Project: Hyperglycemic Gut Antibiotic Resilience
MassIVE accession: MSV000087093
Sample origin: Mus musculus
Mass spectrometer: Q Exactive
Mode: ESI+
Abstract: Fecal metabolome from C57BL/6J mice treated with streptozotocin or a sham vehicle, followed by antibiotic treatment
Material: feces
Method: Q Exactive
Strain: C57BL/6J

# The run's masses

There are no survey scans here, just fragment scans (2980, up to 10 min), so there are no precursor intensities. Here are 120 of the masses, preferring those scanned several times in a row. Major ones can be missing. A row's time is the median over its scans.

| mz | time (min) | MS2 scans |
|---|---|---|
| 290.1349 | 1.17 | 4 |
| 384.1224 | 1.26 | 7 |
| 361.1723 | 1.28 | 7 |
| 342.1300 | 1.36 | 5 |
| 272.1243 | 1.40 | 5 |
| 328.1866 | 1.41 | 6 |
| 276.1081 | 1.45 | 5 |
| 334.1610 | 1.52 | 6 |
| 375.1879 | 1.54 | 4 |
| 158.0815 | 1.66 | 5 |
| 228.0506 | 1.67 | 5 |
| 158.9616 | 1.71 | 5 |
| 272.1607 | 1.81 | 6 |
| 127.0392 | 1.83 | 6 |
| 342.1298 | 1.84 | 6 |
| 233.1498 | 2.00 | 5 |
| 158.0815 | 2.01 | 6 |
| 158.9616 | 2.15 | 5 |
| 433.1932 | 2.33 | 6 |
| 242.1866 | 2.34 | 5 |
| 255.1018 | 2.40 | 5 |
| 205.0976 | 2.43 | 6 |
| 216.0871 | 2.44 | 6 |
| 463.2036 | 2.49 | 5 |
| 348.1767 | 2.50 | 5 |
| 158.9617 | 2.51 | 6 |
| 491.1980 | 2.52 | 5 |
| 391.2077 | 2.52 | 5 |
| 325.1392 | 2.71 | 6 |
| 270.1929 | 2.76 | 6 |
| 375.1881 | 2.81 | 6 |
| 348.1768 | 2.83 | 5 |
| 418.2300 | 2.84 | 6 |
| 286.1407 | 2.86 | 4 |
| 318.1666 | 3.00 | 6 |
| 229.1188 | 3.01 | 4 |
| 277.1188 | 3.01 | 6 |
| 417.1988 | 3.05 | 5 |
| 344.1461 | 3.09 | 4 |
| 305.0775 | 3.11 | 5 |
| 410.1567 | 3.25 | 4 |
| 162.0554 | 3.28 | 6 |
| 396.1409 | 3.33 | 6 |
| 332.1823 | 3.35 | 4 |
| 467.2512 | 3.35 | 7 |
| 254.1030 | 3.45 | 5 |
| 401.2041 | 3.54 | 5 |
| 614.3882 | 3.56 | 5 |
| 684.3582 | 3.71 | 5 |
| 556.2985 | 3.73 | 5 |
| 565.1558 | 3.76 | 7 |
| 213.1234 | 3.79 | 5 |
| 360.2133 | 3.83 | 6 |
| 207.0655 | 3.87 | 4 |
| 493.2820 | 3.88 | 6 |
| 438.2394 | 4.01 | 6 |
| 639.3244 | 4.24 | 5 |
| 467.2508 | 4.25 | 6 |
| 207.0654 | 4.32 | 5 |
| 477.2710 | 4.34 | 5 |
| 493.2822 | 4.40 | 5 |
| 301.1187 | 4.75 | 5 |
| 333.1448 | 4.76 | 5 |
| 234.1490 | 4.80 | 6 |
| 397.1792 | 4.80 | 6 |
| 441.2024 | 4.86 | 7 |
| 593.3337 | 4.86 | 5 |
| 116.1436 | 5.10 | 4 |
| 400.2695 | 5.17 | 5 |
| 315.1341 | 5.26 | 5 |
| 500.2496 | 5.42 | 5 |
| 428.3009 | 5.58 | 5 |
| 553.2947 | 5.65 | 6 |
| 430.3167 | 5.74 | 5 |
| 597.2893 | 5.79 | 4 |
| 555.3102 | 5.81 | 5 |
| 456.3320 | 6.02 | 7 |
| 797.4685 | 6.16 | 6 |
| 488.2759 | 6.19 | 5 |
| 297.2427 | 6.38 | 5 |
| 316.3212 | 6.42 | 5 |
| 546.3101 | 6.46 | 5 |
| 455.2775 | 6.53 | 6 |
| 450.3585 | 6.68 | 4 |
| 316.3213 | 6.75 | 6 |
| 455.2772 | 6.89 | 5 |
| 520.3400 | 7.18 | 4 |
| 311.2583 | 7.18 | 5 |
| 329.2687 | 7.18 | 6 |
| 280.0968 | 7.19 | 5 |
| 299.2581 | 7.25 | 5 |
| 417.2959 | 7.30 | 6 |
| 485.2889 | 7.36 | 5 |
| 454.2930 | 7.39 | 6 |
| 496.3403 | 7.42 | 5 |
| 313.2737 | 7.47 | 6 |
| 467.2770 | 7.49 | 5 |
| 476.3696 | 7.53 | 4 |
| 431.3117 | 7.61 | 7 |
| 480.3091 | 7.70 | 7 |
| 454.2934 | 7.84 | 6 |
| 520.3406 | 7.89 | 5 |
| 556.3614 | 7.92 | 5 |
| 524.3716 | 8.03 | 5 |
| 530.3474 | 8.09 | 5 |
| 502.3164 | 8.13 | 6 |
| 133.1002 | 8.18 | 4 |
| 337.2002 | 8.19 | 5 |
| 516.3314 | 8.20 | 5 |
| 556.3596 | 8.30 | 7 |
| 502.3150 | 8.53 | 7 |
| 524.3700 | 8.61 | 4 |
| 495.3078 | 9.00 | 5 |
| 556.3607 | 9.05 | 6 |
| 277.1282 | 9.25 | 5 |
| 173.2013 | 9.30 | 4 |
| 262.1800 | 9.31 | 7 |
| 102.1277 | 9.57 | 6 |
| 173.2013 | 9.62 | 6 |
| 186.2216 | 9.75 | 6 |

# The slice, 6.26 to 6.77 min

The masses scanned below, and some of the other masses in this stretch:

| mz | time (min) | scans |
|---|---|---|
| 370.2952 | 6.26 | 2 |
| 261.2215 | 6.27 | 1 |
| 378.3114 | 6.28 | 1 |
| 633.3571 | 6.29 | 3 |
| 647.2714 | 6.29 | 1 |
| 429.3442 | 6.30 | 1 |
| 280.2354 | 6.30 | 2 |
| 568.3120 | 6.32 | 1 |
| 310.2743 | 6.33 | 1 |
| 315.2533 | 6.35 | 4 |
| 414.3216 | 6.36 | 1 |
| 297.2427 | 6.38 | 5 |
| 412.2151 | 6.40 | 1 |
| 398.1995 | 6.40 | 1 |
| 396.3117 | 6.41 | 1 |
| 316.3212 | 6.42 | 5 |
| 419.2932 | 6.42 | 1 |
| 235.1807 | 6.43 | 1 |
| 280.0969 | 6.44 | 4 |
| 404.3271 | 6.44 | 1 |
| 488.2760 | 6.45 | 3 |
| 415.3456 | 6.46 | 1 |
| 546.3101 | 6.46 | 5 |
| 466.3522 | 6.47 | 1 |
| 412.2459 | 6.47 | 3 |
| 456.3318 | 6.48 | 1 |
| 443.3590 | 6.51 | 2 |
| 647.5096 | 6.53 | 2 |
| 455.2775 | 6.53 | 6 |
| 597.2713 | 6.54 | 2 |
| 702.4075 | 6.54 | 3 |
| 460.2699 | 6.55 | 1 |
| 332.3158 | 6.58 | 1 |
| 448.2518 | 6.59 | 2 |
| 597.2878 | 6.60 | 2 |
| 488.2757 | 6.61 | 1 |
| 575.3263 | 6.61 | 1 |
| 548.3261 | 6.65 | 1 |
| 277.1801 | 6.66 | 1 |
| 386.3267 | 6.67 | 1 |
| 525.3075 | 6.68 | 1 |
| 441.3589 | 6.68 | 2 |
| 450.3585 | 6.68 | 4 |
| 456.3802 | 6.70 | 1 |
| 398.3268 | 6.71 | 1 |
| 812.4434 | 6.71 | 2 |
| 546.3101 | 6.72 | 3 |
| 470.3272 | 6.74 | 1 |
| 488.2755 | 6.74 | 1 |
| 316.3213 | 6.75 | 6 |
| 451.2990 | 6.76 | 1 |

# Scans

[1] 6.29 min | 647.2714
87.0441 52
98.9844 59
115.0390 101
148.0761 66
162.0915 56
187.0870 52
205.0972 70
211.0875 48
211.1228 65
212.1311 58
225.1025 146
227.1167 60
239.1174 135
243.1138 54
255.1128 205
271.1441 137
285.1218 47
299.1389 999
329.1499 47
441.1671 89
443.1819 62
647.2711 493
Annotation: Small ions: 115.0390 C5H7O3+, 87.0441 C4H7O2+.

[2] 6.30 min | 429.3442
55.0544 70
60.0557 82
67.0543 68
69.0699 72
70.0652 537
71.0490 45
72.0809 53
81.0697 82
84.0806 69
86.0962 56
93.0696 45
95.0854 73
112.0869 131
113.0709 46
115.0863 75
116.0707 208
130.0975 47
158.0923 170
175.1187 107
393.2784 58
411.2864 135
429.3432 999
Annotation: Best ion formula, uncertain: C22H45N4O4+.
Peak assignments:
  55.0544 C4H7+
  67.0543 C5H7+
  69.0699 C5H9+
  70.0652 C4H8N+
  71.0490 C4H7O+
  72.0809 C4H10N+
  81.0697 C6H9+
  84.0806 C5H10N+
  86.0962 C5H12N+
  93.0696 C7H9+
  95.0854 C7H11+
  112.0869 C5H10N3+
  113.0709 C5H9N2O+
  115.0863 C5H11N2O+
  116.0707 C5H10NO2+
  130.0975 C5H12N3O+
  158.0923 C6H12N3O2+
  175.1187 C6H15N4O2+
  429.3432 precursor

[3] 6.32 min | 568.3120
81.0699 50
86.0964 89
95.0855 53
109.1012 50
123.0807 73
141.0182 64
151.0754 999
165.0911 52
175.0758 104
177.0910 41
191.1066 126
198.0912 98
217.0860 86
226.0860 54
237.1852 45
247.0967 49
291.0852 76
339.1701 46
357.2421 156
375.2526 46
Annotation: Ion C29H46NO10+, likely [M+NH4]+ of C29H42O10; structure open.
Peak assignments:
  81.0699 C6H9+
  95.0855 C7H11+
  109.1012 C8H13+
  123.0807 C8H11O+
  141.0182 C6H5O4+
  151.0754 C9H11O2+
  165.0911 C10H13O2+
  175.0758 C11H11O2+
  177.0910 C11H13O2+
  191.1066 C12H15O2+
  198.0912 C13H12NO+
  217.0860 C13H13O3+
  226.0860 C14H12NO2+
  237.1852 C15H25O2+
  247.0967 C14H15O4+
  291.0852 C15H15O6+
  357.2421 C23H33O3+
  375.2526 C23H35O4+

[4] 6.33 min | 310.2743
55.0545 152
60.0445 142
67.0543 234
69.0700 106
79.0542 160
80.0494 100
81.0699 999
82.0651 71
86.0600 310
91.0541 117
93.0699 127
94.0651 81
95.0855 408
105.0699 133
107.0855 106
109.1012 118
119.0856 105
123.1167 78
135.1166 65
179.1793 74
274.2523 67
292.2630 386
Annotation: Composition C19H36NO2+; not identified further.
Peak assignments:
  55.0545 C4H7+
  60.0445 C2H6NO+
  67.0543 C5H7+
  69.0700 C5H9+
  79.0542 C6H7+
  80.0494 C5H6N+
  81.0699 C6H9+
  82.0651 C5H8N+
  86.0600 C4H8NO+
  91.0541 C7H7+
  93.0699 C7H9+
  94.0651 C6H8N+
  95.0855 C7H11+
  105.0699 C8H9+
  107.0855 C8H11+
  109.1012 C8H13+
  119.0856 C9H11+
  123.1167 C9H15+
  135.1166 C10H15+
  179.1793 C13H23+
  274.2523 C19H32N+ (2 H2O lost)
  292.2630 C19H34NO+ (H2O lost)

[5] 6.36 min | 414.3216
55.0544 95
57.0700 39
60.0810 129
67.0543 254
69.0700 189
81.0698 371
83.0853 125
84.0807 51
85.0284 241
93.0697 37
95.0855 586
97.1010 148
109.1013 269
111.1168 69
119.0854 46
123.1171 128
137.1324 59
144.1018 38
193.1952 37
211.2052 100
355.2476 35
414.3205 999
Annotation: Level 3: CAR 16:1;O | C23H43NO5 | [M+H]+.
Peak assignments:
  55.0544 C4H7+
  57.0700 C4H9+
  60.0810 C3H10N+
  67.0543 C5H7+
  69.0700 C5H9+
  81.0698 C6H9+
  83.0853 C6H11+
  84.0807 C5H10N+
  85.0284 C4H5O2+
  93.0697 C7H9+
  95.0855 C7H11+
  97.1010 C7H13+
  109.1013 C8H13+
  111.1168 C8H15+
  119.0854 C9H11+
  123.1171 C9H15+
  137.1324 C10H17+
  144.1018 C7H14NO2+
  193.1952 C14H25+
  211.2052 C14H27O+
  355.2476 C20H35O5+ (C3H9N lost)
  414.3205 precursor

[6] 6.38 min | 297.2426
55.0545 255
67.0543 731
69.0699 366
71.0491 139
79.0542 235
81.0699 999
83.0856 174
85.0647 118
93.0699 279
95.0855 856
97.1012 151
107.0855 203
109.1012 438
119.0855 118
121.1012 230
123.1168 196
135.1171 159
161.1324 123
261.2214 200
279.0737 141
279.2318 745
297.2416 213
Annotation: FA 18:2;O, C18H32O3, [M+H]+ (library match). The places of the oxygens and of any double bond are not determined.
Peak assignments:
  55.0545 C4H7+
  67.0543 C5H7+
  69.0699 C5H9+
  71.0491 C4H7O+
  79.0542 C6H7+
  81.0699 C6H9+
  83.0856 C6H11+
  85.0647 C5H9O+
  93.0699 C7H9+
  95.0855 C7H11+
  97.1012 C7H13+
  107.0855 C8H11+
  109.1012 C8H13+
  119.0855 C9H11+
  121.1012 C9H13+
  123.1168 C9H15+
  135.1171 C10H15+
  161.1324 C12H17+
  261.2214 C18H29O+ (2 H2O lost)
  279.2318 C18H31O2+ (H2O lost)
  297.2416 precursor

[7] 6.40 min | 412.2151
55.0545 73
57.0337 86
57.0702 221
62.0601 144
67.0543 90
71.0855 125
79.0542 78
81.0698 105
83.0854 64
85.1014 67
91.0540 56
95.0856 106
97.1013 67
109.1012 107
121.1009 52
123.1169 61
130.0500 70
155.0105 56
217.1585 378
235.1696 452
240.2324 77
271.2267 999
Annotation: Ranked ion formulas (unconfirmed): C21H34NO5S+, score 0.87. The first would be C21H33NO5S as [M+H]+. If C21H34NO5S+: assigned ions: 271.2267 C16H31O3+, 240.2324 C15H30NO+, 235.1696 C15H23O2+, 217.1585 C15H21O+, 130.0500 C5H8NO3+, 123.1169 C9H15+, 121.1009 C9H13+, 109.1012 C8H13+, 97.1013 C7H13+, 95.0856 C7H11+, 91.0540 C7H7+, 85.1014 C6H13+, 83.0854 C6H11+, 81.0698 C6H9+, 79.0542 C6H7+, 71.0855 C5H11+, 67.0543 C5H7+, 62.0601 C2H8NO+, 57.0702 C4H9+, 57.0337 C3H5O+, 55.0545 C4H7+.

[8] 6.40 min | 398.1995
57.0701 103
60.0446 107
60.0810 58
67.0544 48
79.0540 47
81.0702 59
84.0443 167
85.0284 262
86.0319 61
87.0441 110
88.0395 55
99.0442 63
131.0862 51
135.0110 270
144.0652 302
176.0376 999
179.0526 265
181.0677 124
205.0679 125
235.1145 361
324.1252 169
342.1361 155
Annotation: Ion C20H32NO5S+, likely [M+H]+ of C20H31NO5S; structure open.
Possible structures for C20H31NO5S [M+H]+ (probability):
  COC(=O)C(CSc1cc(C(C)(C)C)c(O)c(C(C)(C)CO)c1)NC(C)=O (in silico), p=0.12
  other, p=0.88
Peak assignments:
  57.0701 C4H9+
  60.0446 C2H6NO+
  60.0810 C3H10N+
  67.0544 C5H7+
  79.0540 C6H7+
  81.0702 C6H9+
  84.0443 C4H6NO+
  85.0284 C4H5O2+
  87.0441 C4H7O2+
  88.0395 C3H6NO2+
  99.0442 C5H7O2+
  131.0862 C10H11+
  135.0110 C4H7O3S+
  144.0652 C6H10NO3+
  176.0376 C6H10NO3S+
  179.0526 C10H11OS+
  181.0677 C10H13OS+
  205.0679 C12H13OS+
  235.1145 C14H19OS+
  324.1252 C16H22NO4S+ (C4H10O lost)
  342.1361 C16H24NO5S+ (C4H8 lost)

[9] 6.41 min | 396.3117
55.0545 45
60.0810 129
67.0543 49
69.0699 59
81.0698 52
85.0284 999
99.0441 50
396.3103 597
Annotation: Composition C23H42NO4+; not identified further.
Peak assignments:
  55.0545 C4H7+
  60.0810 C3H10N+
  67.0543 C5H7+
  69.0699 C5H9+
  81.0698 C6H9+
  85.0284 C4H5O2+
  99.0441 C5H7O2+
  396.3103 precursor

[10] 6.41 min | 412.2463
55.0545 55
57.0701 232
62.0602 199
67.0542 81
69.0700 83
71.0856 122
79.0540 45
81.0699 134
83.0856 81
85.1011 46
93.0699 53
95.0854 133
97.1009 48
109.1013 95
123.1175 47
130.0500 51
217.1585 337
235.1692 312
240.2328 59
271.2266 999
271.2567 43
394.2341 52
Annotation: Fragments are those of a lysophosphatidylethanolamine. Mass fits LPE 13:0, C18H38NO7P, as [M+H]+.
Peak assignments:
  55.0545 C4H7+
  57.0701 C4H9+
  62.0602 C2H8NO+
  67.0542 C5H7+
  69.0700 C5H9+
  71.0856 C5H11+
  79.0540 C6H7+
  81.0699 C6H9+
  83.0856 C6H11+
  85.1011 C6H13+
  93.0699 C7H9+
  95.0854 C7H11+
  97.1009 C7H13+
  109.1013 C8H13+
  123.1175 C9H15+
  130.0500 C5H8NO3+
  217.1585 C15H21O+
  235.1692 C15H23O2+
  240.2328 C15H30NO+
  271.2266 C16H31O3+
  394.2341 C18H37NO6P+ (H2O lost)

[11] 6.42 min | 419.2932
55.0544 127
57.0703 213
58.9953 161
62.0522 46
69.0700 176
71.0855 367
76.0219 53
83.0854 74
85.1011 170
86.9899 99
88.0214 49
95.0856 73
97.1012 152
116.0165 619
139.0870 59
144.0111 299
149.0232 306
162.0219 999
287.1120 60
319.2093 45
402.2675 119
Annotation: Neutral losses: NH3 to 402.2675. Small ions: 139.0870 C7H11N2O+, 97.1012 C7H13+, 95.0856 C7H11+, 85.1011 C6H13+, 83.0854 C6H11+, 71.0855 C5H11+, 69.0700 C5H9+, 57.0703 C4H9+, 55.0544 C4H7+. Ranked ion formulas (unconfirmed): C21H43N2O4S+, score 0.44.

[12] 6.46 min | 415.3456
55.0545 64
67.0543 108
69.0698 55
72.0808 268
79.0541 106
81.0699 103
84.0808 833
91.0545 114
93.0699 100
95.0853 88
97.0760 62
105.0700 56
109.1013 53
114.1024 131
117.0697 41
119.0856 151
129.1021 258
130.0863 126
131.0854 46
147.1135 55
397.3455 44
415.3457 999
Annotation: Small ions: 131.0854 C10H11+, 130.0863 C6H12NO2+, 129.1021 C6H13N2O+, 119.0856 C9H11+, 114.1024 C5H12N3+, 109.1013 C8H13+, 105.0700 C8H9+, 97.0760 C5H9N2+, 95.0853 C7H11+, 93.0699 C7H9+, 91.0545 C7H7+, 84.0808 C5H10N+, 81.0699 C6H9+, 79.0541 C6H7+, 72.0808 C4H10N+, 69.0698 C5H9+, 67.0543 C5H7+, 55.0545 C4H7+. Possible markers: 84.0808 (lysine or pipecolate immonium).

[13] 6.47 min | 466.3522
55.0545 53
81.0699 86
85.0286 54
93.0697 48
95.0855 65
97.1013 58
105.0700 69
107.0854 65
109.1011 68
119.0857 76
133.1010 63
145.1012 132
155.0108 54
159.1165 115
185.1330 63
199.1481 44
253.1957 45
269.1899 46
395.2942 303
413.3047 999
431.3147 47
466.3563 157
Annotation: Composition C27H48NO5+; not identified further.
Peak assignments:
  55.0545 C4H7+
  81.0699 C6H9+
  85.0286 C4H5O2+
  93.0697 C7H9+
  95.0855 C7H11+
  97.1013 C7H13+
  105.0700 C8H9+
  107.0854 C8H11+
  109.1011 C8H13+
  119.0857 C9H11+
  133.1010 C10H13+
  145.1012 C11H13+
  159.1165 C12H15+
  185.1330 C14H17+
  199.1481 C15H19+
  253.1957 C19H25+
  395.2942 C27H39O2+
  413.3047 C27H41O3+ (2 H2O + NH3 lost)
  431.3147 C27H43O4+ (H2O + NH3 lost)
  466.3563 precursor

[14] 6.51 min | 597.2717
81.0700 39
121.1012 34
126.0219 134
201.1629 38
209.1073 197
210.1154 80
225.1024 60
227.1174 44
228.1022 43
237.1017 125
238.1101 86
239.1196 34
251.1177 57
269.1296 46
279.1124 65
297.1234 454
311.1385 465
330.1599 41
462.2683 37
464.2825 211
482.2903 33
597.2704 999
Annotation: Ion C34H37N4O6+, likely [M+H]+ of C34H36N4O6; structure open.
Peak assignments:
  81.0700 C6H9+
  121.1012 C9H13+
  201.1629 C15H21+
  209.1073 C14H13N2+
  210.1154 C14H14N2+•
  225.1024 C14H13N2O+
  227.1174 C14H15N2O+
  228.1022 C14H14NO2+
  237.1017 C15H13N2O+
  238.1101 C15H14N2O+•
  251.1177 C16H15N2O+
  279.1124 C17H15N2O2+
  297.1234 C17H17N2O3+
  311.1385 C18H19N2O3+
  330.1599 C21H20N3O+
  464.2825 C32H36N2O+•
  597.2704 precursor

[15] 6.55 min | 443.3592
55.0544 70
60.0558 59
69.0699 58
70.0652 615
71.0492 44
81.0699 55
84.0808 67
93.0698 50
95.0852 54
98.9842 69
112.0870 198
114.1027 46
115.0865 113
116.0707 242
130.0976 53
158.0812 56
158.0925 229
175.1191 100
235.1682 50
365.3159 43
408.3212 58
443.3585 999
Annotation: Ion C23H47N4O4+, likely [M+H]+ of C23H46N4O4; structure open. Likely class: Carboxylic acids and derivatives.
Possible structures for C23H46N4O4 [M+H]+ (probability):
  3-hydroxyheptadecanoyl arginine, CCCCCCCCCCCCCCC(O)CC(=O)NC(CCCNC(=N)N)C(=O)O (in silico), p=0.12
  other, p=0.88
Peak assignments:
  55.0544 C4H7+
  69.0699 C5H9+
  70.0652 C4H8N+
  71.0492 C4H7O+
  81.0699 C6H9+
  84.0808 C5H10N+
  93.0698 C7H9+
  95.0852 C7H11+
  112.0870 C5H10N3+
  114.1027 C5H12N3+
  115.0865 C5H11N2O+
  116.0707 C5H10NO2+
  130.0976 C5H12N3O+
  158.0812 C7H12NO3+
  158.0925 C6H12N3O2+
  175.1191 C6H15N4O2+
  365.3159 C22H41N2O2+ (CH6N2O2 lost)
  408.3212 C23H42N3O3+ (H2O + NH3 lost)
  443.3585 precursor

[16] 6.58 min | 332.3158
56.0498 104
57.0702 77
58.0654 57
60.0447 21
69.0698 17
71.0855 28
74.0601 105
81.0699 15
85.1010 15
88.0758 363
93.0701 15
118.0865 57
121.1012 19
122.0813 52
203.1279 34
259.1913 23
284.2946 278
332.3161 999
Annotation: Composition C19H42NO3+; not identified further.
Possible structures for C19H42NO3 [M]+ (probability):
  CCCCCCCCCCCCCCC[N+](O)(CCO)CCO (in silico), p=0.14
  other, p=0.86
Peak assignments:
  56.0498 C3H6N+
  57.0702 C4H9+
  58.0654 C3H8N+
  60.0447 C2H6NO+
  69.0698 C5H9+
  71.0855 C5H11+
  74.0601 C3H8NO+
  81.0699 C6H9+
  85.1010 C6H13+
  88.0758 C4H10NO+
  93.0701 C7H9+
  118.0865 C5H12NO2+
  121.1012 C9H13+
  122.0813 C4H12NO3+
  284.2946 C18H38NO+ (CH4O2 lost)
  332.3161 precursor

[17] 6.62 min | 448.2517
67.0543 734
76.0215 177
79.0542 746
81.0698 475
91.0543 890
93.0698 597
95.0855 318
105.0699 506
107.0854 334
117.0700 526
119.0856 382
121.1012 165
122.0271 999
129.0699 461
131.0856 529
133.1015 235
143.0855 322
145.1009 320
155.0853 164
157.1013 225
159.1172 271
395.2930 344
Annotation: Best ion formula, uncertain: C25H38NO4S+.
Peak assignments:
  67.0543 C5H7+
  76.0215 C2H6NS+
  79.0542 C6H7+
  81.0698 C6H9+
  91.0543 C7H7+
  93.0698 C7H9+
  95.0855 C7H11+
  105.0699 C8H9+
  107.0854 C8H11+
  117.0700 C9H9+
  119.0856 C9H11+
  121.1012 C9H13+
  122.0271 C3H8NO2S+
  129.0699 C10H9+
  131.0856 C10H11+
  133.1015 C10H13+
  143.0855 C11H11+
  145.1009 C11H13+
  155.0853 C12H11+
  157.1013 C12H13+
  159.1172 C12H15+

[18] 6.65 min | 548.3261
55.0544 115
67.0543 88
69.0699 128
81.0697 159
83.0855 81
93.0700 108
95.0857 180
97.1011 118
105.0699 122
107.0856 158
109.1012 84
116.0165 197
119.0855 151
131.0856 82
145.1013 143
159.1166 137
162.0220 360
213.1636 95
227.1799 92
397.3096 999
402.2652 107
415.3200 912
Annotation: Best ion formula, uncertain: C27H50NO8S+. This scan alone may not settle the call.
Peak assignments:
  55.0544 C4H7+
  67.0543 C5H7+
  69.0699 C5H9+
  81.0697 C6H9+
  83.0855 C6H11+
  93.0700 C7H9+
  95.0857 C7H11+
  97.1011 C7H13+
  105.0699 C8H9+
  107.0856 C8H11+
  109.1012 C8H13+
  119.0855 C9H11+
  131.0856 C10H11+
  145.1013 C11H13+
  159.1166 C12H15+
  162.0220 C5H8NO3S+
  213.1636 C16H21+
  227.1799 C17H23+
  402.2652 C24H36NO4+

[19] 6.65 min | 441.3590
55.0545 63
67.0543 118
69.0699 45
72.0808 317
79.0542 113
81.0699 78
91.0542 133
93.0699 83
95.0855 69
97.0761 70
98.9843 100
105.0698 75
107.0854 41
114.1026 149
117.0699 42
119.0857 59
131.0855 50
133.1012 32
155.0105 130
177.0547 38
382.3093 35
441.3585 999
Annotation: Ion C27H45N4O+, likely [M+H]+ of C27H44N4O; structure open.
Peak assignments:
  55.0545 C4H7+
  67.0543 C5H7+
  69.0699 C5H9+
  72.0808 C4H10N+
  79.0542 C6H7+
  81.0699 C6H9+
  91.0542 C7H7+
  93.0699 C7H9+
  95.0855 C7H11+
  97.0761 C5H9N2+
  105.0698 C8H9+
  107.0854 C8H11+
  114.1026 C5H12N3+
  117.0699 C9H9+
  119.0857 C9H11+
  131.0855 C10H11+
  133.1012 C10H13+
  441.3585 precursor

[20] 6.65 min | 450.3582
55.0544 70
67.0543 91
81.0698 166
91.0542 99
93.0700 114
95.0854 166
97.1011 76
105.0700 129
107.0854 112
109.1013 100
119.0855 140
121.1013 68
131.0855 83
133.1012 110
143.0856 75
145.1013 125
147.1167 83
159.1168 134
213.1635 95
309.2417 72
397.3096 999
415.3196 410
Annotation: Composition C27H48NO4+; not identified further.
Peak assignments:
  55.0544 C4H7+
  67.0543 C5H7+
  81.0698 C6H9+
  91.0542 C7H7+
  93.0700 C7H9+
  95.0854 C7H11+
  97.1011 C7H13+
  105.0700 C8H9+
  107.0854 C8H11+
  109.1013 C8H13+
  119.0855 C9H11+
  121.1013 C9H13+
  131.0855 C10H11+
  133.1012 C10H13+
  143.0856 C11H11+
  145.1013 C11H13+
  147.1167 C11H15+
  159.1168 C12H15+
  213.1635 C16H21+
  309.2417 C19H33O3+
  397.3096 C27H41O2+ (2 H2O + NH3 lost)
  415.3196 C27H43O3+ (H2O + NH3 lost)

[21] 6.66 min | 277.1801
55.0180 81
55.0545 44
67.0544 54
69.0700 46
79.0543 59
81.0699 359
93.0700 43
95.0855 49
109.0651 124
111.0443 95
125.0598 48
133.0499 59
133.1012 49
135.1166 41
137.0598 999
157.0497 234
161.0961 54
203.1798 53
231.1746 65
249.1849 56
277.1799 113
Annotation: Composition C17H25O3+; not identified further.
Peak assignments:
  55.0180 C3H3O+
  55.0545 C4H7+
  67.0544 C5H7+
  69.0700 C5H9+
  79.0543 C6H7+
  81.0699 C6H9+
  93.0700 C7H9+
  95.0855 C7H11+
  109.0651 C7H9O+
  111.0443 C6H7O2+
  125.0598 C7H9O2+
  133.1012 C10H13+
  135.1166 C10H15+
  137.0598 C8H9O2+
  161.0961 C11H13O+
  203.1798 C15H23+ (C2H2O3 lost)
  231.1746 C16H23O+ (CH2O2 lost)
  249.1849 C16H25O2+ (CO lost)
  277.1799 precursor

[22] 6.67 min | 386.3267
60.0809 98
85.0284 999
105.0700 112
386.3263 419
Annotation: Fragments are those of a acylcarnitine. Mass fits CAR 15:0, C22H43NO4, as [M+H]+. The spectrum gives chain length, not branching or attachment site.
Peak assignments:
  60.0809 C3H10N+
  85.0284 C4H5O2+
  105.0700 C8H9+
  386.3263 precursor

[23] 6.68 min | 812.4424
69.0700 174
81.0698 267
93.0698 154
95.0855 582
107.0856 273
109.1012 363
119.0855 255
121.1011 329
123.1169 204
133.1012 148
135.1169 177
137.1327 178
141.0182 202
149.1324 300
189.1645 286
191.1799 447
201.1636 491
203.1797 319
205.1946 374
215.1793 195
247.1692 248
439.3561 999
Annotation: Tentatively Betavulgaroside IV, CC1(C)CCC2(C(=O)O)CCC3(C)C(=CCC4C5(C)CCC(OC6OC(C(=O)O)C(O)C(OC(OCC(=O)O)C(O)C(=O)O)C6O)C(C)(C)C5CCC43C)C2C1 or a related isomer (C41H62O15, [M+NH4]+). Likely class: Prenol lipids.
Possible structures for C41H62O15 [M+NH4]+ (probability):
  Betavulgaroside IV, CC1(C)CCC2(C(=O)O)CCC3(C)C(=CCC4C5(C)CCC(OC6OC(C(=O)O)C(O)C(OC(OCC(=O)O)C(O)C(=O)O)C6O)C(C)(C)C5CCC43C)C2C1, p=0.43
  CC1C(OC2OC(C(=O)O)C(O)C(O)C2OC2OC(C(=O)O)C(O)C(O)C2O)CCC2(C)C1CCC1(C)C2CC=C2C3CC(C)(C(=O)O)CCC3(C)CCC21C, p=0.07
  other, p=0.50
Peak assignments:
  69.0700 C5H9+
  81.0698 C6H9+
  93.0698 C7H9+
  95.0855 C7H11+
  107.0856 C8H11+
  109.1012 C8H13+
  119.0855 C9H11+
  121.1011 C9H13+
  123.1169 C9H15+
  133.1012 C10H13+
  135.1169 C10H15+
  137.1327 C10H17+
  141.0182 C6H5O4+
  149.1324 C11H17+
  189.1645 C14H21+
  191.1799 C14H23+
  201.1636 C15H21+
  203.1797 C15H23+
  205.1946 C15H25+
  215.1793 C16H23+
  247.1692 C16H23O2+
  439.3561 C30H47O2+

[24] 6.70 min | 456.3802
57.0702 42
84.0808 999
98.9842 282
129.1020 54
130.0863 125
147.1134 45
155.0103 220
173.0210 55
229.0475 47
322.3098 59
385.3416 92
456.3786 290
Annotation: Ion C25H50N3O4+, likely [M+H]+ of C25H49N3O4; structure open.
Peak assignments:
  57.0702 C4H9+
  84.0808 C5H10N+
  129.1020 C6H13N2O+
  130.0863 C6H12NO2+
  147.1134 C6H15N2O2+
  322.3098 C21H40NO+
  385.3416 C22H45N2O3+ (C3H5NO lost)
  456.3786 precursor

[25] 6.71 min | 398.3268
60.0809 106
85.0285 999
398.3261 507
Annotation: Lipid: CAR 16:1 (C23H43NO4, [M+H]+).
Peak assignments:
  60.0809 C3H10N+
  85.0285 C4H5O2+
  398.3261 precursor

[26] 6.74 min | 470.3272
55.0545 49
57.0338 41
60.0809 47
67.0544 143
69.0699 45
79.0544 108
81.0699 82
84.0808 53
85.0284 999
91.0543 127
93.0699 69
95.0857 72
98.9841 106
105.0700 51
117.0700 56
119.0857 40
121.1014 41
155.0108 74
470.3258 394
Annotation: Composition C29H44NO4+; not identified further. Likely class: Fatty Acyls.
Peak assignments:
  55.0545 C4H7+
  57.0338 C3H5O+
  60.0809 C3H10N+
  67.0544 C5H7+
  69.0699 C5H9+
  79.0544 C6H7+
  81.0699 C6H9+
  84.0808 C5H10N+
  85.0284 C4H5O2+
  91.0543 C7H7+
  93.0699 C7H9+
  95.0857 C7H11+
  105.0700 C8H9+
  117.0700 C9H9+
  119.0857 C9H11+
  121.1014 C9H13+
  470.3258 precursor

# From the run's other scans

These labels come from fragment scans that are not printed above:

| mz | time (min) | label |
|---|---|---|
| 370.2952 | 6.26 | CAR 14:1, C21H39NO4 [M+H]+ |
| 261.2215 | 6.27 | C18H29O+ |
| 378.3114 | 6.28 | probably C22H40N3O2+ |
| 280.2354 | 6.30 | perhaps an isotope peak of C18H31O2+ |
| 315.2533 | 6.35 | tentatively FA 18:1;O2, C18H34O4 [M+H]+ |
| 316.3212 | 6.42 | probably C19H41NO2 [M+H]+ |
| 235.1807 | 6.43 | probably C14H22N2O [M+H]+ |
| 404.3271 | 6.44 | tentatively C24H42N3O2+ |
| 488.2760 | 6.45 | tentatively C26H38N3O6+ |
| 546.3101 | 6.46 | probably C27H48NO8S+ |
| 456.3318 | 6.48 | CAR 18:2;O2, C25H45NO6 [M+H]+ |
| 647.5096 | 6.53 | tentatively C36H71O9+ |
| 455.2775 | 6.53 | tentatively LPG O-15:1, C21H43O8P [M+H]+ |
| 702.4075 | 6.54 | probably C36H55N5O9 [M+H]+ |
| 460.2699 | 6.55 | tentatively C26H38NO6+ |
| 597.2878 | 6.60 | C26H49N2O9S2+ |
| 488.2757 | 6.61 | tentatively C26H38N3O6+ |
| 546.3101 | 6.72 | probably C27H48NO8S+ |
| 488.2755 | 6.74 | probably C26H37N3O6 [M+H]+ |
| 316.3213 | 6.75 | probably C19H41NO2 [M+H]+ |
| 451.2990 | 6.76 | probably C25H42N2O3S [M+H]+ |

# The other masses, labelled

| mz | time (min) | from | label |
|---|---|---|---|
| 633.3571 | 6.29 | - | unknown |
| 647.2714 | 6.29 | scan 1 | unknown |
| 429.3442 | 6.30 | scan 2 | tentatively C22H45N4O4+ |
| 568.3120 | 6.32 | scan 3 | probably C29H42O10 [M+NH4]+ |
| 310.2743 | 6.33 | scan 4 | C19H36NO2+ |
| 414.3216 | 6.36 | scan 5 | CAR 16:1;O, C23H43NO5 [M+H]+ |
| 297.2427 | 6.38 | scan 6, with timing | putatively FA 18:2;O, C18H32O3 [M+H]+, though it may just be [M+H-H2O]+ of the molecule that gives 315.2533 (tentatively FA 18:1;O2) |
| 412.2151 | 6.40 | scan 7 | unknown |
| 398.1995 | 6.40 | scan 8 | probably C20H31NO5S [M+H]+ |
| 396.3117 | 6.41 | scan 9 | C23H42NO4+ |
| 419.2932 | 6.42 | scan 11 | unknown |
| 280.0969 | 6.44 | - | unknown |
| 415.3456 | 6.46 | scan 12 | unknown |
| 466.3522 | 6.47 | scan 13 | C27H48NO5+ |
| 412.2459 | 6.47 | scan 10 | LPE 13:0, C18H38NO7P [M+H]+ |
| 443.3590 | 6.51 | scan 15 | probably C23H46N4O4 [M+H]+ |
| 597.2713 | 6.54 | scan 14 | probably C34H36N4O6 [M+H]+ |
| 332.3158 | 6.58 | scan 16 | C19H42NO3+ |
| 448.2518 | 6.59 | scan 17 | tentatively C25H38NO4S+ |
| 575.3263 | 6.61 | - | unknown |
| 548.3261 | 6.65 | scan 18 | tentatively C27H50NO8S+ |
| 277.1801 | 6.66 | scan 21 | C17H25O3+ |
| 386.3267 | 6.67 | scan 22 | CAR 15:0, C22H43NO4 [M+H]+ |
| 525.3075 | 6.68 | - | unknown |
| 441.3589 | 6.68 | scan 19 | probably C27H44N4O [M+H]+ |
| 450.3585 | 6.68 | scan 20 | C27H48NO4+ |
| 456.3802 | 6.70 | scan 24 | probably C25H49N3O4 [M+H]+ |
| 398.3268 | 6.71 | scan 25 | CAR 16:1, C23H43NO4 [M+H]+ |
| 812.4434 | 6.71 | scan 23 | tentatively Betavulgaroside IV or an isomer, C41H62O15 [M+NH4]+ |
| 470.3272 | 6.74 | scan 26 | C29H44NO4+ |